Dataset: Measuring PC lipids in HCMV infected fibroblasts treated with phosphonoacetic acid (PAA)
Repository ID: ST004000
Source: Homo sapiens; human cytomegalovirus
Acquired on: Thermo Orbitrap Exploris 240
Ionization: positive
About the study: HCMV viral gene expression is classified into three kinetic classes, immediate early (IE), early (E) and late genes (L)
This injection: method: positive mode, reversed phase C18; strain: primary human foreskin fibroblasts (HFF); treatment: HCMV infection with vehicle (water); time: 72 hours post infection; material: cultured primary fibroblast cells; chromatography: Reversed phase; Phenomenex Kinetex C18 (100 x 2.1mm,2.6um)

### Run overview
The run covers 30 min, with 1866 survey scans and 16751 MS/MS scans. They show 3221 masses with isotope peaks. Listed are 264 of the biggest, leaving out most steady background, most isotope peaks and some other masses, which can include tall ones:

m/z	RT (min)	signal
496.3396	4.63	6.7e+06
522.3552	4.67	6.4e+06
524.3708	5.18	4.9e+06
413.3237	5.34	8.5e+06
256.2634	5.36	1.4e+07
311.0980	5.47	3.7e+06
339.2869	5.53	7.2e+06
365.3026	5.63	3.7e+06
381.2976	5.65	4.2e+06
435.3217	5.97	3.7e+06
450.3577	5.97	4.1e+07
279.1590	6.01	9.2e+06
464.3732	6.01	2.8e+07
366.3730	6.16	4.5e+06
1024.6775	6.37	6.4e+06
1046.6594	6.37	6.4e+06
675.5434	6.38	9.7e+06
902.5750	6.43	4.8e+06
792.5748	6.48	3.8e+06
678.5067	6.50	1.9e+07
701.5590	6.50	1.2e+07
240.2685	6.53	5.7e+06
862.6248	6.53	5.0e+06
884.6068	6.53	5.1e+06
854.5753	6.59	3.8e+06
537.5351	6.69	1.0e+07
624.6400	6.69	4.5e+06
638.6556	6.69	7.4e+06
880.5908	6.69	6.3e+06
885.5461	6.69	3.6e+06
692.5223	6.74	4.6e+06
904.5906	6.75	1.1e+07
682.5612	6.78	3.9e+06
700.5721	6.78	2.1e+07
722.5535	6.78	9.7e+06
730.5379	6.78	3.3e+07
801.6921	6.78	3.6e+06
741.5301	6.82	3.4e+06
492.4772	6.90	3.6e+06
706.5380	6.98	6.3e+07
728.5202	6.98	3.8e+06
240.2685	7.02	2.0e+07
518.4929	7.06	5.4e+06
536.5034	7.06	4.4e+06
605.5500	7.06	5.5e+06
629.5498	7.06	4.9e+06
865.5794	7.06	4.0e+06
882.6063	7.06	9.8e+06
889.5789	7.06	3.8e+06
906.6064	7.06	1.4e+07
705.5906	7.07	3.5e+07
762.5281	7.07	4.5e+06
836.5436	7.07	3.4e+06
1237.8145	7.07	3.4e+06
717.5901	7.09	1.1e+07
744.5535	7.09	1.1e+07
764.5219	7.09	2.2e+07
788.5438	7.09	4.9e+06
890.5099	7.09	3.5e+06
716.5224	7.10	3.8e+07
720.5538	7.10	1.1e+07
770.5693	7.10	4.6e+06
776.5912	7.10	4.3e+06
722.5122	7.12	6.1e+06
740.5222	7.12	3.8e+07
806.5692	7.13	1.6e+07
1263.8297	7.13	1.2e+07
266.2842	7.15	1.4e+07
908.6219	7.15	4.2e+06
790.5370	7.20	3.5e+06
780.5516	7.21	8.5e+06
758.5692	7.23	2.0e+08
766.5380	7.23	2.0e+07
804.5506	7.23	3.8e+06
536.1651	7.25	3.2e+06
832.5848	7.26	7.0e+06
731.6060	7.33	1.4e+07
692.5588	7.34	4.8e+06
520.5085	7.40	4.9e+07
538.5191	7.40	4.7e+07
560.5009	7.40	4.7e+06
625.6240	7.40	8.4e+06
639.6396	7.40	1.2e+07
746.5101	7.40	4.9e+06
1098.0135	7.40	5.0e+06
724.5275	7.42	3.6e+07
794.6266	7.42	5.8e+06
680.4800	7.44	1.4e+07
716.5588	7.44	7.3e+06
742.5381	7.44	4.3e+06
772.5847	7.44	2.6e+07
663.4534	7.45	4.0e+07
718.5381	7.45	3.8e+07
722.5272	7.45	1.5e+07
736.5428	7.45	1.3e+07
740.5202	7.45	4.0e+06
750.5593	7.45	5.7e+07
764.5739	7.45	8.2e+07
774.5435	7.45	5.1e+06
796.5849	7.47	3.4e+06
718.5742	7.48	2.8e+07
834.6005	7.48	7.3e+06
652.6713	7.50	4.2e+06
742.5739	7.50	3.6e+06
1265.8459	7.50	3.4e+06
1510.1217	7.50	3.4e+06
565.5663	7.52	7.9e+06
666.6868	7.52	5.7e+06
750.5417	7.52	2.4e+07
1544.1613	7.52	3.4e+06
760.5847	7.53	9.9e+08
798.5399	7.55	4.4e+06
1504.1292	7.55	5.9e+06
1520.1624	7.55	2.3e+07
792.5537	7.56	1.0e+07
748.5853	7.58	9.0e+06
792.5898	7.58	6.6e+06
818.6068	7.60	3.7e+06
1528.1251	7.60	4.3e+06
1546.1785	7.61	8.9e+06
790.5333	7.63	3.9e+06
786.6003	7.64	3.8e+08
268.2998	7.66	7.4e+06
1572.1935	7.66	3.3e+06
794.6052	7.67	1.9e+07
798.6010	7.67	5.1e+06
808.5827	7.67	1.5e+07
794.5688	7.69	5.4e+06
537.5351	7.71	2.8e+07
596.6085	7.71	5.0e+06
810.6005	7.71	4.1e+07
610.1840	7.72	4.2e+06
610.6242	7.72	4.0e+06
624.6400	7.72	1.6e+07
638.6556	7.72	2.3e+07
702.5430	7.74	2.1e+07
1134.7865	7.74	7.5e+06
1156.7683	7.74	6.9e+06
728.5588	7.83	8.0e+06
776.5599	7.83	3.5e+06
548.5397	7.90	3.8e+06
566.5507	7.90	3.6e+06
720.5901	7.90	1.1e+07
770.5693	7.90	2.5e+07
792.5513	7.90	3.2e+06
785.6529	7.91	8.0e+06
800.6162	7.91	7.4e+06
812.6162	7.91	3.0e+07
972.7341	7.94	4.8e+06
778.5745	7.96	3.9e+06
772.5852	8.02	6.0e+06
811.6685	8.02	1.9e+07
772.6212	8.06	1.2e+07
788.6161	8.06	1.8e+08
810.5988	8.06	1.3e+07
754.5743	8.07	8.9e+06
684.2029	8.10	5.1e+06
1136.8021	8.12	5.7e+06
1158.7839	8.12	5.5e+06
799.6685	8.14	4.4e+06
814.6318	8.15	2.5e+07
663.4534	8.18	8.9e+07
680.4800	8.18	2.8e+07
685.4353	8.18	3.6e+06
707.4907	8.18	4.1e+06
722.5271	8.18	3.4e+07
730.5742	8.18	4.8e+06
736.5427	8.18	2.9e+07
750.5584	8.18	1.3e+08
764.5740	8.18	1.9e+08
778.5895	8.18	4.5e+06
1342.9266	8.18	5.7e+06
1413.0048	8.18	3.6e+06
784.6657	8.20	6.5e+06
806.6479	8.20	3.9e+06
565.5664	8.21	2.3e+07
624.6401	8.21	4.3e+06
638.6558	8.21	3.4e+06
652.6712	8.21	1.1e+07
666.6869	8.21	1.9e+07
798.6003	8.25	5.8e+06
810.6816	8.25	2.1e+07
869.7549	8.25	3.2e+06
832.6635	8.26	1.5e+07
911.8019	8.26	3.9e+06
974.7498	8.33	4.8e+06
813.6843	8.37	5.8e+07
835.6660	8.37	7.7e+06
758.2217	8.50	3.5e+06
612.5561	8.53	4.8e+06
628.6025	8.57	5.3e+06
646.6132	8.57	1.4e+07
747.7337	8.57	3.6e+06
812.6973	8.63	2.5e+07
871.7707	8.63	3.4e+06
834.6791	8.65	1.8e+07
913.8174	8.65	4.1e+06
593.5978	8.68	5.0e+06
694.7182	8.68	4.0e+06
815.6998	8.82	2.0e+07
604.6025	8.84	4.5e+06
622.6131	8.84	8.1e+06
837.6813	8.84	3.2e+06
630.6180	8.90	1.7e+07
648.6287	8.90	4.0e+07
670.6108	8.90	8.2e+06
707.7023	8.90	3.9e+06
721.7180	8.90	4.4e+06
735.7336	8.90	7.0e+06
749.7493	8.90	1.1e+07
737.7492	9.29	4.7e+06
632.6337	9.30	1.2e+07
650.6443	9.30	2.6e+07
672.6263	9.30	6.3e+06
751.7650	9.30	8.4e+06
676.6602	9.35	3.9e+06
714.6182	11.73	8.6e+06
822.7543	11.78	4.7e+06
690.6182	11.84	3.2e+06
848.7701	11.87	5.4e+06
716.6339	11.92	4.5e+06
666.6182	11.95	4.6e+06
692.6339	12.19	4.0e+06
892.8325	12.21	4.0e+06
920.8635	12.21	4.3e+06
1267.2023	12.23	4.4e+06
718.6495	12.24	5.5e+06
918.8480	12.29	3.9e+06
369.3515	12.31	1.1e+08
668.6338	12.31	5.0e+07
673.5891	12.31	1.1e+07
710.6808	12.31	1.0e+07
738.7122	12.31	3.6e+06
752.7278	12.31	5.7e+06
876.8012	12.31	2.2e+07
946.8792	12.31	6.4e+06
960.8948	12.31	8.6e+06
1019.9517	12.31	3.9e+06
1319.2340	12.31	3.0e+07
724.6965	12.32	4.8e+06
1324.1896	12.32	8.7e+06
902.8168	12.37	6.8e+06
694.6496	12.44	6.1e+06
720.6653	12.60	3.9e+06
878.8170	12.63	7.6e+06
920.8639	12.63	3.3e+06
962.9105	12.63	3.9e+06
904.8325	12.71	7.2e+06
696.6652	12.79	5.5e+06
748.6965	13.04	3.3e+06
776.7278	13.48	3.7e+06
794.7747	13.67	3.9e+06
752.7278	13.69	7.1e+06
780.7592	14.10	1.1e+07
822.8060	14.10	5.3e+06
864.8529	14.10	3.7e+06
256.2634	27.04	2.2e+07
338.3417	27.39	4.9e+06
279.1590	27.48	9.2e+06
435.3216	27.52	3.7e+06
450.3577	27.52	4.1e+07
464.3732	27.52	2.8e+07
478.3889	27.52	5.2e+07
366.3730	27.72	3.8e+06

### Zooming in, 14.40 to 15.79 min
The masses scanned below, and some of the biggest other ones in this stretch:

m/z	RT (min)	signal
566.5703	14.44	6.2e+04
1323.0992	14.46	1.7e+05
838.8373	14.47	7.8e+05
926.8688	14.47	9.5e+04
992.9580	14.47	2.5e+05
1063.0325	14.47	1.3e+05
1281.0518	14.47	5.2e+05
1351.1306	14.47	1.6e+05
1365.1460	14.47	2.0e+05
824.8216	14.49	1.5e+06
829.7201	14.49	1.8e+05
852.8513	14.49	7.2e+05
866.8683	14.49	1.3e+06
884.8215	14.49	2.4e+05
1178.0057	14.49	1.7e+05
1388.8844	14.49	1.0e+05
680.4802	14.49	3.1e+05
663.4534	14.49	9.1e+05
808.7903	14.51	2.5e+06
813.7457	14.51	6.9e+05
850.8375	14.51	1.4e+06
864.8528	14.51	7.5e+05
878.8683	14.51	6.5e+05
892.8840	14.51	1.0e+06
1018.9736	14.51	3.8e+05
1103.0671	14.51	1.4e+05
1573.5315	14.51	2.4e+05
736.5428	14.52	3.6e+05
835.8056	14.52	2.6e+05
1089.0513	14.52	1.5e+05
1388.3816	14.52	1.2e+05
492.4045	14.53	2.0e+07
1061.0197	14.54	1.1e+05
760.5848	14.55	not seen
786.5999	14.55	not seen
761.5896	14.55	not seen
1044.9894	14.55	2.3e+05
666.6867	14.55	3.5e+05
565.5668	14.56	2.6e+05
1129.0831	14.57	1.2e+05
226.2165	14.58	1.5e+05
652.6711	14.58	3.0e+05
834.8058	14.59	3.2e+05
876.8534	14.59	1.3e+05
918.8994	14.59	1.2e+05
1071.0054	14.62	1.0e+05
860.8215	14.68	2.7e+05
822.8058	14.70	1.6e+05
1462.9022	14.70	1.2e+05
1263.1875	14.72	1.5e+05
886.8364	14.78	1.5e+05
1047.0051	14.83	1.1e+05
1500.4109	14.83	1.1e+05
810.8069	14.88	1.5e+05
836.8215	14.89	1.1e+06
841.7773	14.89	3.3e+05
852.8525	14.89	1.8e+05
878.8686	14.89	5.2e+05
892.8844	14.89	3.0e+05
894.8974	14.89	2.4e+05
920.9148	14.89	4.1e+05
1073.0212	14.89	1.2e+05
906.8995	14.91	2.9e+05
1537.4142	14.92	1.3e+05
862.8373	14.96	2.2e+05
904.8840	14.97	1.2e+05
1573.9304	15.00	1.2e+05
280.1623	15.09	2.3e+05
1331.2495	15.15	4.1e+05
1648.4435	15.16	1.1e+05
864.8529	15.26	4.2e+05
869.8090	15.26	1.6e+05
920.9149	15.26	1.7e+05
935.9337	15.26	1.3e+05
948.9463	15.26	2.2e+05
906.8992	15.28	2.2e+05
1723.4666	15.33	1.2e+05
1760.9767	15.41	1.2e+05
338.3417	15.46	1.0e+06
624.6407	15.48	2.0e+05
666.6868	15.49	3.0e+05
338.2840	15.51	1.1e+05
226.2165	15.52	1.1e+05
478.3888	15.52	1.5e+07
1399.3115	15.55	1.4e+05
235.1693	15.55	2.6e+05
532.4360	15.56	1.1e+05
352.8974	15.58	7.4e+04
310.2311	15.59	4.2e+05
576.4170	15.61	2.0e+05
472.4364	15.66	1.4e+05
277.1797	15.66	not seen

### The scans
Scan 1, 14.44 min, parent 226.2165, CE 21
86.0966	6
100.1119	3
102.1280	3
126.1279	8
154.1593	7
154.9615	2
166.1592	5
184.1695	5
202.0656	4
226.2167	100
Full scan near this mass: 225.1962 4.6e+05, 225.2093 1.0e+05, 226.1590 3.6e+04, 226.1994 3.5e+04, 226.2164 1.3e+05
Ion formula probably C14H28NO+. Estimated probability 0.84.
Assigned peaks: m/z 226.2167 C14H28NO+ precursor; m/z 184.1695 C11H22NO+ (loss of C3H6); m/z 166.1592 C11H20N+ (loss of C3H8O); m/z 154.1593 C10H20N+ (loss of C4H8O); m/z 126.1279 C8H16N+; m/z 102.1280 C6H16N+; m/z 100.1119 C6H14N+; m/z 86.0966 C5H12N+

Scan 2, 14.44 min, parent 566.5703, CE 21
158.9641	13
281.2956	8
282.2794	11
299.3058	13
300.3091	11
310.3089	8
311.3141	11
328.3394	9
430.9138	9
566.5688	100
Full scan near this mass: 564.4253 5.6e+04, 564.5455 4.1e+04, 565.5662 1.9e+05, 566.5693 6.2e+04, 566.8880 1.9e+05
Composition C36H73N2O2+; not identified further. What was isolated is the M+1 isotope of that ion. The spectrum may be mixed.

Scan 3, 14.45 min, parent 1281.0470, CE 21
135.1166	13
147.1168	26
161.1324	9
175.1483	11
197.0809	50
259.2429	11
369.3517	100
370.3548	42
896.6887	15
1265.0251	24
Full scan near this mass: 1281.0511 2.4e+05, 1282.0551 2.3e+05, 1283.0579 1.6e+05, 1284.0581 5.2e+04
Unassigned.

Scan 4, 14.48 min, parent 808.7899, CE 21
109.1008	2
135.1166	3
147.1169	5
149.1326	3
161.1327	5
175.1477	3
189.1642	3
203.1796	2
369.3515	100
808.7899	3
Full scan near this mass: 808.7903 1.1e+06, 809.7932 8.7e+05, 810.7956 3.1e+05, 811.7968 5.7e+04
Tentatively the lipid CE 28:1 (C55H98O2, [M+NH4]+). Estimated probability 0.63.
Assigned peaks: m/z 808.7899 C55H102NO2+ precursor; m/z 369.3515 C27H45+; m/z 161.1327 C12H17+; m/z 147.1169 C11H15+

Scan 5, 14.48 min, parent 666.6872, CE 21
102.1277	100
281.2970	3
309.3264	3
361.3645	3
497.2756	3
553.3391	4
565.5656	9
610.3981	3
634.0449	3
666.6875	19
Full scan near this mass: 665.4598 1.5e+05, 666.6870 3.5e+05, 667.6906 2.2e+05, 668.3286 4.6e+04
Candidate ion formulas, none certain: C42H88N3O2+ 0.41.

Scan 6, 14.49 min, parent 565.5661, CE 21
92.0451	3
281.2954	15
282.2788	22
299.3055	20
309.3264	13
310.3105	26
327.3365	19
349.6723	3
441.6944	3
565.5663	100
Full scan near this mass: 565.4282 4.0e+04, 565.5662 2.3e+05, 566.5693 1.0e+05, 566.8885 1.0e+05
[M+H]+ of C36H72N2O2; probably N-[2-(hexadecanoylamino)ethyl]octadecanamide, CCCCCCCCCCCCCCCCCC(=O)NCCNC(=O)CCCCCCCCCCCCCCC or a near isomer. Estimated probability 0.71.
Assigned peaks: m/z 565.5663 C36H73N2O2+ precursor; m/z 327.3365 C20H43N2O+; m/z 310.3105 C20H40NO+; m/z 309.3264 C20H41N2+; m/z 299.3055 C18H39N2O+; m/z 282.2788 C18H36NO+; m/z 281.2954 C18H37N2+

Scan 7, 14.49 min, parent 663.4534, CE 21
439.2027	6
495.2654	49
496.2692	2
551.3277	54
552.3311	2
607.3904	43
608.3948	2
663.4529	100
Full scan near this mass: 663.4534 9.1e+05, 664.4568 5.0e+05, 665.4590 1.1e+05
[M+H]+ of C42H63O4P, probably Tris(2,4-di-tert-butylphenyl)phosphate, CC(C)(C)c1ccc(OP(=O)(Oc2ccc(C(C)(C)C)cc2C(C)(C)C)Oc2ccc(C(C)(C)C)cc2C(C)(C)C)c(C(C)(C)C)c1. Estimated probability 0.81. Class: Organic phosphoric acids and derivatives.
Possible structures for C42H63O4P [M+H]+ (probability): Tris(2,4-di-tert-butylphenyl)phosphate, CC(C)(C)c1ccc(OP(=O)(Oc2ccc(C(C)(C)C)cc2C(C)(C)C)Oc2ccc(C(C)(C)C)cc2C(C)(C)C)c(C(C)(C)C)c1, p=81%; something else, p=19%
Assigned peaks: m/z 663.4529 C42H64O4P+ precursor; m/z 607.3904 C38H56O4P+ (loss of C4H8); m/z 551.3277 C34H48O4P+; m/z 495.2654 C30H40O4P+; m/z 439.2027 C26H32O4P+

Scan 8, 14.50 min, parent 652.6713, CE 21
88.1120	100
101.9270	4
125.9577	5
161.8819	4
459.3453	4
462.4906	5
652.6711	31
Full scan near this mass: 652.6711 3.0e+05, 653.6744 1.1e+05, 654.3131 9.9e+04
Candidate ion formulas, none certain: C41H86N3O2+ 0.14.

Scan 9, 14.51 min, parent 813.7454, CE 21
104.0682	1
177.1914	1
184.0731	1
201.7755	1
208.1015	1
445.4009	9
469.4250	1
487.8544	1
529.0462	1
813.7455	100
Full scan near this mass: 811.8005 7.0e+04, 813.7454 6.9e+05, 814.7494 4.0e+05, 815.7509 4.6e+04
Elutes with scan 4, and together they fit one molecule, C55H98O2, as [M+NH4]+ there and [M+Na]+ here. Tentatively the lipid CE 28:1 (C55H98O2, [M+Na]+). This ion alone may not settle the call. Estimated probability 0.60.
Assigned peaks: m/z 813.7455 C55H98NaO2+ precursor; m/z 445.4009 C28H54NaO2+

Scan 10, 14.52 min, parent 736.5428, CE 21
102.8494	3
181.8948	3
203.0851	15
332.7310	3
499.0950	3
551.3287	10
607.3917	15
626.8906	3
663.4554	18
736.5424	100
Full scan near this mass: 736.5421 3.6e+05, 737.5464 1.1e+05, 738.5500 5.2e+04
Candidate ion formulas, none certain: C46H75NO4P+ 0.18.

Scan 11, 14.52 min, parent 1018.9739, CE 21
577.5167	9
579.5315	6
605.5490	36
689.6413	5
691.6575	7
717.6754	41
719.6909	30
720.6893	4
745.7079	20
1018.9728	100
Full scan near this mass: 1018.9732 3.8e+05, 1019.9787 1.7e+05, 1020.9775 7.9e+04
[M+NH4]+ of TG 62:1, C65H124O6 (rule-based lipid annotation).
Assigned peaks: m/z 1018.9728 C65H128NO6+ precursor; m/z 745.7079 C49H93O4+; m/z 719.6909 C47H91O4+; m/z 717.6754 C47H89O4+; m/z 605.5490 C39H73O4+

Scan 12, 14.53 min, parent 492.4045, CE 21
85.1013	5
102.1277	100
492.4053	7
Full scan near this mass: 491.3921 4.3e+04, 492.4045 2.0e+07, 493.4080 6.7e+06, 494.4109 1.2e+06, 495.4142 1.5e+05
Tentatively CCCCCCNC(=O)CCC(C)C1CCC2C3C(O)CC4CC(O)CCC4(C)C3CC(O)C12C (C30H53NO4, [M+H]+). Estimated probability 0.51.
Possible structures for C30H53NO4 [M+H]+ (probability): CCCCCCNC(=O)CCC(C)C1CCC2C3C(O)CC4CC(O)CCC4(C)C3CC(O)C12C, p=51%; CCCCCCNC(=O)CCC(C)C1CCC2C3C(O)C(O)C4CC(O)CCC4(C)C3CCC12C (in silico), p=4%; something else, p=45%
Assigned peaks: m/z 492.4053 C30H54NO4+ precursor; m/z 102.1277 C6H16N+; m/z 85.1013 C6H13+

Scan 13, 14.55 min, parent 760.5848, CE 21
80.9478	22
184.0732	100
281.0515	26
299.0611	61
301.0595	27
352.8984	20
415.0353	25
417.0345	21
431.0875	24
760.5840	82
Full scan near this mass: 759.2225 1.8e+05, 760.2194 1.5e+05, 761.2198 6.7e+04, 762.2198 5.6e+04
[M+H]+ of PC 34:1, C42H82NO8P (rule-based lipid annotation). Only the total of carbons and double bonds is known.
Assigned peaks: m/z 760.5840 C42H83NO8P+ precursor; m/z 184.0732 C5H15NO4P+

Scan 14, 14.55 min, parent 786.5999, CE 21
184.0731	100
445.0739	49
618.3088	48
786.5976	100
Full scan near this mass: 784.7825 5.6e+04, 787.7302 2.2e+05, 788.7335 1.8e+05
Ion formula probably C44H85NO8P+. Estimated probability 0.83.
Assigned peaks: m/z 786.5976 C44H85NO8P+ precursor; m/z 184.0731 C5H15NO4P+

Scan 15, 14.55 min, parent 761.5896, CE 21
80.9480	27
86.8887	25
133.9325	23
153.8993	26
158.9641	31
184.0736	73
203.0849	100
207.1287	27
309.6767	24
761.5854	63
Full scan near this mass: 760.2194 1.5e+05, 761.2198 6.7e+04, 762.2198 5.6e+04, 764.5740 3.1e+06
Likely the lipid PC 34:1 (C42H82NO8P, [M+H]+). What was isolated is the M+1 isotope of that ion. Estimated probability 0.73.

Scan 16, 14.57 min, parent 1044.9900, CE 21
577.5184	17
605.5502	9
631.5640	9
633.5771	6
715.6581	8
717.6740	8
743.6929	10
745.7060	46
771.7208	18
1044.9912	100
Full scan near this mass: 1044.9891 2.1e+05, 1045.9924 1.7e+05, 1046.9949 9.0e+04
Ion formula probably C67H130NO6+.
Assigned peaks: m/z 1044.9912 C67H130NO6+ precursor; m/z 771.7208 C51H95O4+; m/z 745.7060 C49H93O4+; m/z 743.6929 C49H91O4+; m/z 717.6740 C47H89O4+; m/z 715.6581 C47H87O4+; m/z 631.5640 C41H75O4+; m/z 605.5502 C39H73O4+; m/z 577.5184 C37H69O4+

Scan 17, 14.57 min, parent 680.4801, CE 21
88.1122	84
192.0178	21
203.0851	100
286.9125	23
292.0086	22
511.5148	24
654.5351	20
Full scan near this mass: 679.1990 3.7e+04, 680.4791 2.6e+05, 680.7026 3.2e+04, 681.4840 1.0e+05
Composition C42H67NO4P+; not identified further. This ion alone may not settle the call. Estimated probability 0.93.
Assigned peaks: m/z 203.0851 C16H11+

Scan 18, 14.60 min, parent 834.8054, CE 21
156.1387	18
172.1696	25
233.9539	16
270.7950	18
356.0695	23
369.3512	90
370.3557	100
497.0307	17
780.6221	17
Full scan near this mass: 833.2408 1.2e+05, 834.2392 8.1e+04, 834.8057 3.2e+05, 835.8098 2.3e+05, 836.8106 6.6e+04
Unknown.

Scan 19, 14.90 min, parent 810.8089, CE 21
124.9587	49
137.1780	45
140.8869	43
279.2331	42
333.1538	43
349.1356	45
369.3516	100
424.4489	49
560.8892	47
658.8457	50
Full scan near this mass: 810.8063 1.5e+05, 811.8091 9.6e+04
Ion formula probably C55H104NO2+. This scan alone may not settle the call. Some main peaks are unassigned, so the spectrum may be mixed.

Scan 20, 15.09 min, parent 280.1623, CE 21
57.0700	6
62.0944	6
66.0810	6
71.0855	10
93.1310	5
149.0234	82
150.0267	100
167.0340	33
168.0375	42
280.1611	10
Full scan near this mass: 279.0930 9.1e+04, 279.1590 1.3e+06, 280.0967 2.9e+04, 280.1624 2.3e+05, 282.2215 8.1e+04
Composition C16H23O4+; not identified further. What was isolated is the M+1 isotope of that ion.

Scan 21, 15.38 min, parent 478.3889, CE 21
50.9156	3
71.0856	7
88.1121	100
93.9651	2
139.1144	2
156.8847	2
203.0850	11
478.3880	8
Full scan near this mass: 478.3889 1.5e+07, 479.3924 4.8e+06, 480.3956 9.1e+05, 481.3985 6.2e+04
Ion formula probably C29H52NO4+. Estimated probability 0.73.
Assigned peaks: m/z 478.3880 C29H52NO4+ precursor; m/z 88.1121 C5H14N+; m/z 71.0856 C5H11+

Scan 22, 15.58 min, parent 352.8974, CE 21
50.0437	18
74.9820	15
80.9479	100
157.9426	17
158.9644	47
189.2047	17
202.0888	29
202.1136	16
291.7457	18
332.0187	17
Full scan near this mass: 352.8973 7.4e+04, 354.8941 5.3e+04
Likely inorganic or metal-containing ion. Estimated probability 0.65.

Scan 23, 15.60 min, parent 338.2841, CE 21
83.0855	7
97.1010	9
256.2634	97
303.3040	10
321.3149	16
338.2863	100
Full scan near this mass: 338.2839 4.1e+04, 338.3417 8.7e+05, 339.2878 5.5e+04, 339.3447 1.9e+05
Unknown. The spectrum may be mixed.

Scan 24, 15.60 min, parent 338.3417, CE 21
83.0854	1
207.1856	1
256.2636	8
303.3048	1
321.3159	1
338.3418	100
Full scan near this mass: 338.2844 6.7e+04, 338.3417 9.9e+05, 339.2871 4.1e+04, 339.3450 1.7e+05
Likely formula C22H43NO ([M+H]+, ion C22H44NO+). Estimated probability 0.75.
Possible structures for C22H43NO [M+H]+ (probability): N-cyclohexylhexadecanamide, CCCCCCCCCCCCCCCC(=O)NC1CCCCC1, p=11%; something else, p=89%
Assigned peaks: m/z 338.3418 C22H44NO+ precursor; m/z 321.3159 C22H41O+ (loss of NH3); m/z 303.3048 C22H39+ (loss of H2O + NH3); m/z 256.2636 C16H34NO+ (loss of C6H10); m/z 83.0854 C6H11+

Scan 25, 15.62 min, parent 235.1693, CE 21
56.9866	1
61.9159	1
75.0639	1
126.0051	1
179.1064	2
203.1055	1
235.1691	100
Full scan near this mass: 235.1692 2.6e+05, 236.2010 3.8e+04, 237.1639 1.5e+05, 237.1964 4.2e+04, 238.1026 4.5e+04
Ion formula probably C15H23O2+.

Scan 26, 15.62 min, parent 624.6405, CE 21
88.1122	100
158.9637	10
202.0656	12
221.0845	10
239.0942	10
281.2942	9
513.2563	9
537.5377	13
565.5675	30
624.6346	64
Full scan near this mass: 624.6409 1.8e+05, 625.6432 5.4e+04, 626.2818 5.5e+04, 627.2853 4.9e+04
Losses from the precursor: C3H9N to 565.5675.

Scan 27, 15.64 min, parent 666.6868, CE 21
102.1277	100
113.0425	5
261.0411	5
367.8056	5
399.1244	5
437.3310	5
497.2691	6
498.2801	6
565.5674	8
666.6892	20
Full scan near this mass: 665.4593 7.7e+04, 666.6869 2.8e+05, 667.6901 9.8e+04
Candidate ion formulas, none certain: C42H88N3O2+ 0.25.

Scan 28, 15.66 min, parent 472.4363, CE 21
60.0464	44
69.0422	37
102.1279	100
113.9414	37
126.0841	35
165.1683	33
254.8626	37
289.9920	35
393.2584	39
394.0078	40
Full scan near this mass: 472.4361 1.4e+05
Ion formula probably C28H58NO4+. Some main peaks are unassigned, so the spectrum may be mixed.

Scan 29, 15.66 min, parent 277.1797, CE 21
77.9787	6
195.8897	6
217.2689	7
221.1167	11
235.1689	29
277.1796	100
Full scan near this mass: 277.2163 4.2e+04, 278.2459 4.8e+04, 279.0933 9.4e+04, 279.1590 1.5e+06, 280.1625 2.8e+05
Composition C17H25O3+; not identified further. Estimated probability 0.98.
Assigned peaks: m/z 277.1796 C17H25O3+ precursor; m/z 235.1689 C15H23O2+ (loss of C2H2O); m/z 221.1167 C13H17O3+ (loss of C4H8)

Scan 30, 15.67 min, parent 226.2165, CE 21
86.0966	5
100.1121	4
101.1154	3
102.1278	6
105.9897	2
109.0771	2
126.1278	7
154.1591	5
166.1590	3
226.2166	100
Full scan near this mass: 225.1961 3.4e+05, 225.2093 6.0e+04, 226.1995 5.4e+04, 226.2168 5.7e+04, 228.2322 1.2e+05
Ion formula probably C14H28NO+. Estimated probability 0.84.
Assigned peaks: m/z 226.2166 C14H28NO+ precursor; m/z 166.1590 C11H20N+ (loss of C3H8O); m/z 154.1591 C10H20N+ (loss of C4H8O); m/z 126.1278 C8H16N+; m/z 102.1278 C6H16N+; m/z 100.1121 C6H14N+; m/z 86.0966 C5H12N+

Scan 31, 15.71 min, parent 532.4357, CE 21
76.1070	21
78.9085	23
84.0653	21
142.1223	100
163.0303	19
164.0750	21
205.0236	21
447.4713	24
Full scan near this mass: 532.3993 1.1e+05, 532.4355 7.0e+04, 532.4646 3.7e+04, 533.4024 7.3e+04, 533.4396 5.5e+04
Unassigned. The spectrum may be mixed.

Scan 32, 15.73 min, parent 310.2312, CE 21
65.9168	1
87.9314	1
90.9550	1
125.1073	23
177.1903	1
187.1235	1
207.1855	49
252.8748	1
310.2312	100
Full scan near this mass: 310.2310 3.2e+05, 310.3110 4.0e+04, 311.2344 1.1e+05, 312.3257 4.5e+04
Tentatively N,N'-dicyclohexylthiomorpholine-4-carboximidamide, C1CCC(N=C(NC2CCCCC2)N2CCSCC2)CC1 (C17H31N3S, [M+H]+). This scan alone may not settle the call. Estimated probability 0.52.
Possible structures for C17H31N3S [M+H]+ (probability): N,N'-dicyclohexylthiomorpholine-4-carboximidamide, C1CCC(N=C(NC2CCCCC2)N2CCSCC2)CC1, p=52%; something else, p=48%
Assigned peaks: m/z 310.2312 C17H32N3S+ precursor; m/z 207.1855 C13H23N2+; m/z 125.1073 C7H13N2+

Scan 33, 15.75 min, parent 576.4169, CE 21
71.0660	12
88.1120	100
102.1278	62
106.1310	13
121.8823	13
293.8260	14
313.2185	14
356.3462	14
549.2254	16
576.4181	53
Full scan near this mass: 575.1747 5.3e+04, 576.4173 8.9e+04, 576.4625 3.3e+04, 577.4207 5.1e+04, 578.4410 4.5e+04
Unassigned.

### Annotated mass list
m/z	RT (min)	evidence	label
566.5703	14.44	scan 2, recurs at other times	perhaps an isotope peak of C36H73N2O2+ (perhaps background, or a peak's tail)
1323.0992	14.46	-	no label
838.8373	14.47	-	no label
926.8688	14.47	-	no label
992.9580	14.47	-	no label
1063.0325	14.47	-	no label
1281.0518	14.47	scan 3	no label
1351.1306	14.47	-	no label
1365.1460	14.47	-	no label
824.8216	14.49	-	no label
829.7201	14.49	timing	probably [M+K]+ of the molecule that gives 808.7903 (tentatively CE 28:1)
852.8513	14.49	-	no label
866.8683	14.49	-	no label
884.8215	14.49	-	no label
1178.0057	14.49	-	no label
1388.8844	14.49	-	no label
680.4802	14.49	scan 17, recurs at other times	probably C42H67NO4P+ (perhaps background, or a peak's tail)
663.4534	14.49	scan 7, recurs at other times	likely Tris(2,4-di-tert-butylphenyl)phosphate, C42H63O4P [M+H]+, usually a lab contaminant (perhaps background, or a peak's tail)
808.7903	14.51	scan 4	tentatively CE 28:1, C55H98O2 [M+NH4]+
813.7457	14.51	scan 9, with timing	probably [M+Na]+ of the molecule that gives 808.7903 (tentatively CE 28:1)
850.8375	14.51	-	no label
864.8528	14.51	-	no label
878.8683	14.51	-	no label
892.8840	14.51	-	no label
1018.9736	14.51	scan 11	TG 62:1, C65H124O6 [M+NH4]+
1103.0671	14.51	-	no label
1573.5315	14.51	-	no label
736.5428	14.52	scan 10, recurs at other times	no label (perhaps background, or a peak's tail)
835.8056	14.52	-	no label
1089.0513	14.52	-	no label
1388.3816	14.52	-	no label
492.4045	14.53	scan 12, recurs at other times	tentatively CCCCCCNC(=O)CCC(C)C1CCC2C3C(O)CC4CC(O)CCC4(C)C3CC(O)C12C, C30H53NO4 [M+H]+ (perhaps background, or a peak's tail)
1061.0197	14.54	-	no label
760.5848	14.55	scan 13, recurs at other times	PC 34:1, C42H82NO8P [M+H]+ (not in the survey scan, so doubtful) (perhaps background, or a peak's tail)
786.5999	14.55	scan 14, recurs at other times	tentatively C44H85NO8P+ (not in the survey scan, so doubtful) (perhaps background, or a peak's tail)
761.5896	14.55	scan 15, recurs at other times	perhaps an isotope peak of C42H83NO8P+ (not in the survey scan, so doubtful) (perhaps background, or a peak's tail)
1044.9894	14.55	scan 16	tentatively C67H130NO6+
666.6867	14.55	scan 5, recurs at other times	no label (perhaps background, or a peak's tail)
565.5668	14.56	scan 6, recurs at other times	likely N-[2-(hexadecanoylamino)ethyl]octadecanamide or an isomer, C36H72N2O2 [M+H]+, usually a lab contaminant (perhaps background, or a peak's tail)
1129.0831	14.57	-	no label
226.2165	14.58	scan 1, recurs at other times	tentatively C14H28NO+ (perhaps background, or a peak's tail)
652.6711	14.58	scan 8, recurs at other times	no label (perhaps background, or a peak's tail)
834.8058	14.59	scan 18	no label
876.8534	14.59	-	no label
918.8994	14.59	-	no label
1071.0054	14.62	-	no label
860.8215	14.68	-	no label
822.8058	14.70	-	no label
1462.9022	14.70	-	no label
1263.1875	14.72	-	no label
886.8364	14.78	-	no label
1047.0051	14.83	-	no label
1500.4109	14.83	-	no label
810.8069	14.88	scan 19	tentatively C55H104NO2+ (the spectrum may be mixed)
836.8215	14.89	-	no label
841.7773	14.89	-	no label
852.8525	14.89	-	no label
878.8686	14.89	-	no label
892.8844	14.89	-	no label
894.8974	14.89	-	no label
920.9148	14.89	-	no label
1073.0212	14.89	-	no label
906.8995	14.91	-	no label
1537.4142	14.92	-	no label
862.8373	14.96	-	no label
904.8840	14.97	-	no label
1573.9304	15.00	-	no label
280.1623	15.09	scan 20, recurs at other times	perhaps an isotope peak of C16H23O4+ (perhaps background, or a peak's tail)
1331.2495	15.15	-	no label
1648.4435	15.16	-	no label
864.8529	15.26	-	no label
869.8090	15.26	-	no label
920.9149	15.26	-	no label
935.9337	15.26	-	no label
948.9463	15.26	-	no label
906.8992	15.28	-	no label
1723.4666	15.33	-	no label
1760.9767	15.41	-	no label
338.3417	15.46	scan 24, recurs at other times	probably C22H43NO [M+H]+ (perhaps background, or a peak's tail)
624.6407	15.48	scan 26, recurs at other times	no label (perhaps background, or a peak's tail)
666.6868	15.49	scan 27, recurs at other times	no label (perhaps background, or a peak's tail)
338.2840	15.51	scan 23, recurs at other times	no label (perhaps background, or a peak's tail)
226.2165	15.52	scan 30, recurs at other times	tentatively C14H28NO+ (perhaps background, or a peak's tail)
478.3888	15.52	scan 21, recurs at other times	tentatively C29H52NO4+ (perhaps background, or a peak's tail)
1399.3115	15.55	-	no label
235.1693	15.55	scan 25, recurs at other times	tentatively C15H23O2+ (perhaps background, or a peak's tail)
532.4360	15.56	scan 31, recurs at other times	no label (perhaps background, or a peak's tail)
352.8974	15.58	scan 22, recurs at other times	probably an inorganic or metal-containing ion (perhaps background, or a peak's tail)
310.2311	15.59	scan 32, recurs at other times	tentatively N,N'-dicyclohexylthiomorpholine-4-carboximidamide, C17H31N3S [M+H]+ (perhaps background, or a peak's tail)
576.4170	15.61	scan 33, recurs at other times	no label (perhaps background, or a peak's tail)
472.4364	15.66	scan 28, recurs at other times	tentatively C28H58NO4+ (the spectrum may be mixed) (perhaps background, or a peak's tail)
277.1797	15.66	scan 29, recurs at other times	C17H25O3+ (not in the survey scan, so doubtful) (perhaps background, or a peak's tail)

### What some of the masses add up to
- At 14.51 min, 3 masses probably come from one molecule, tentatively CE 28:1 (C55H98O2): 808.7903 [M+NH4]+, 813.7457 [M+Na]+ and 829.7201 [M+K]+.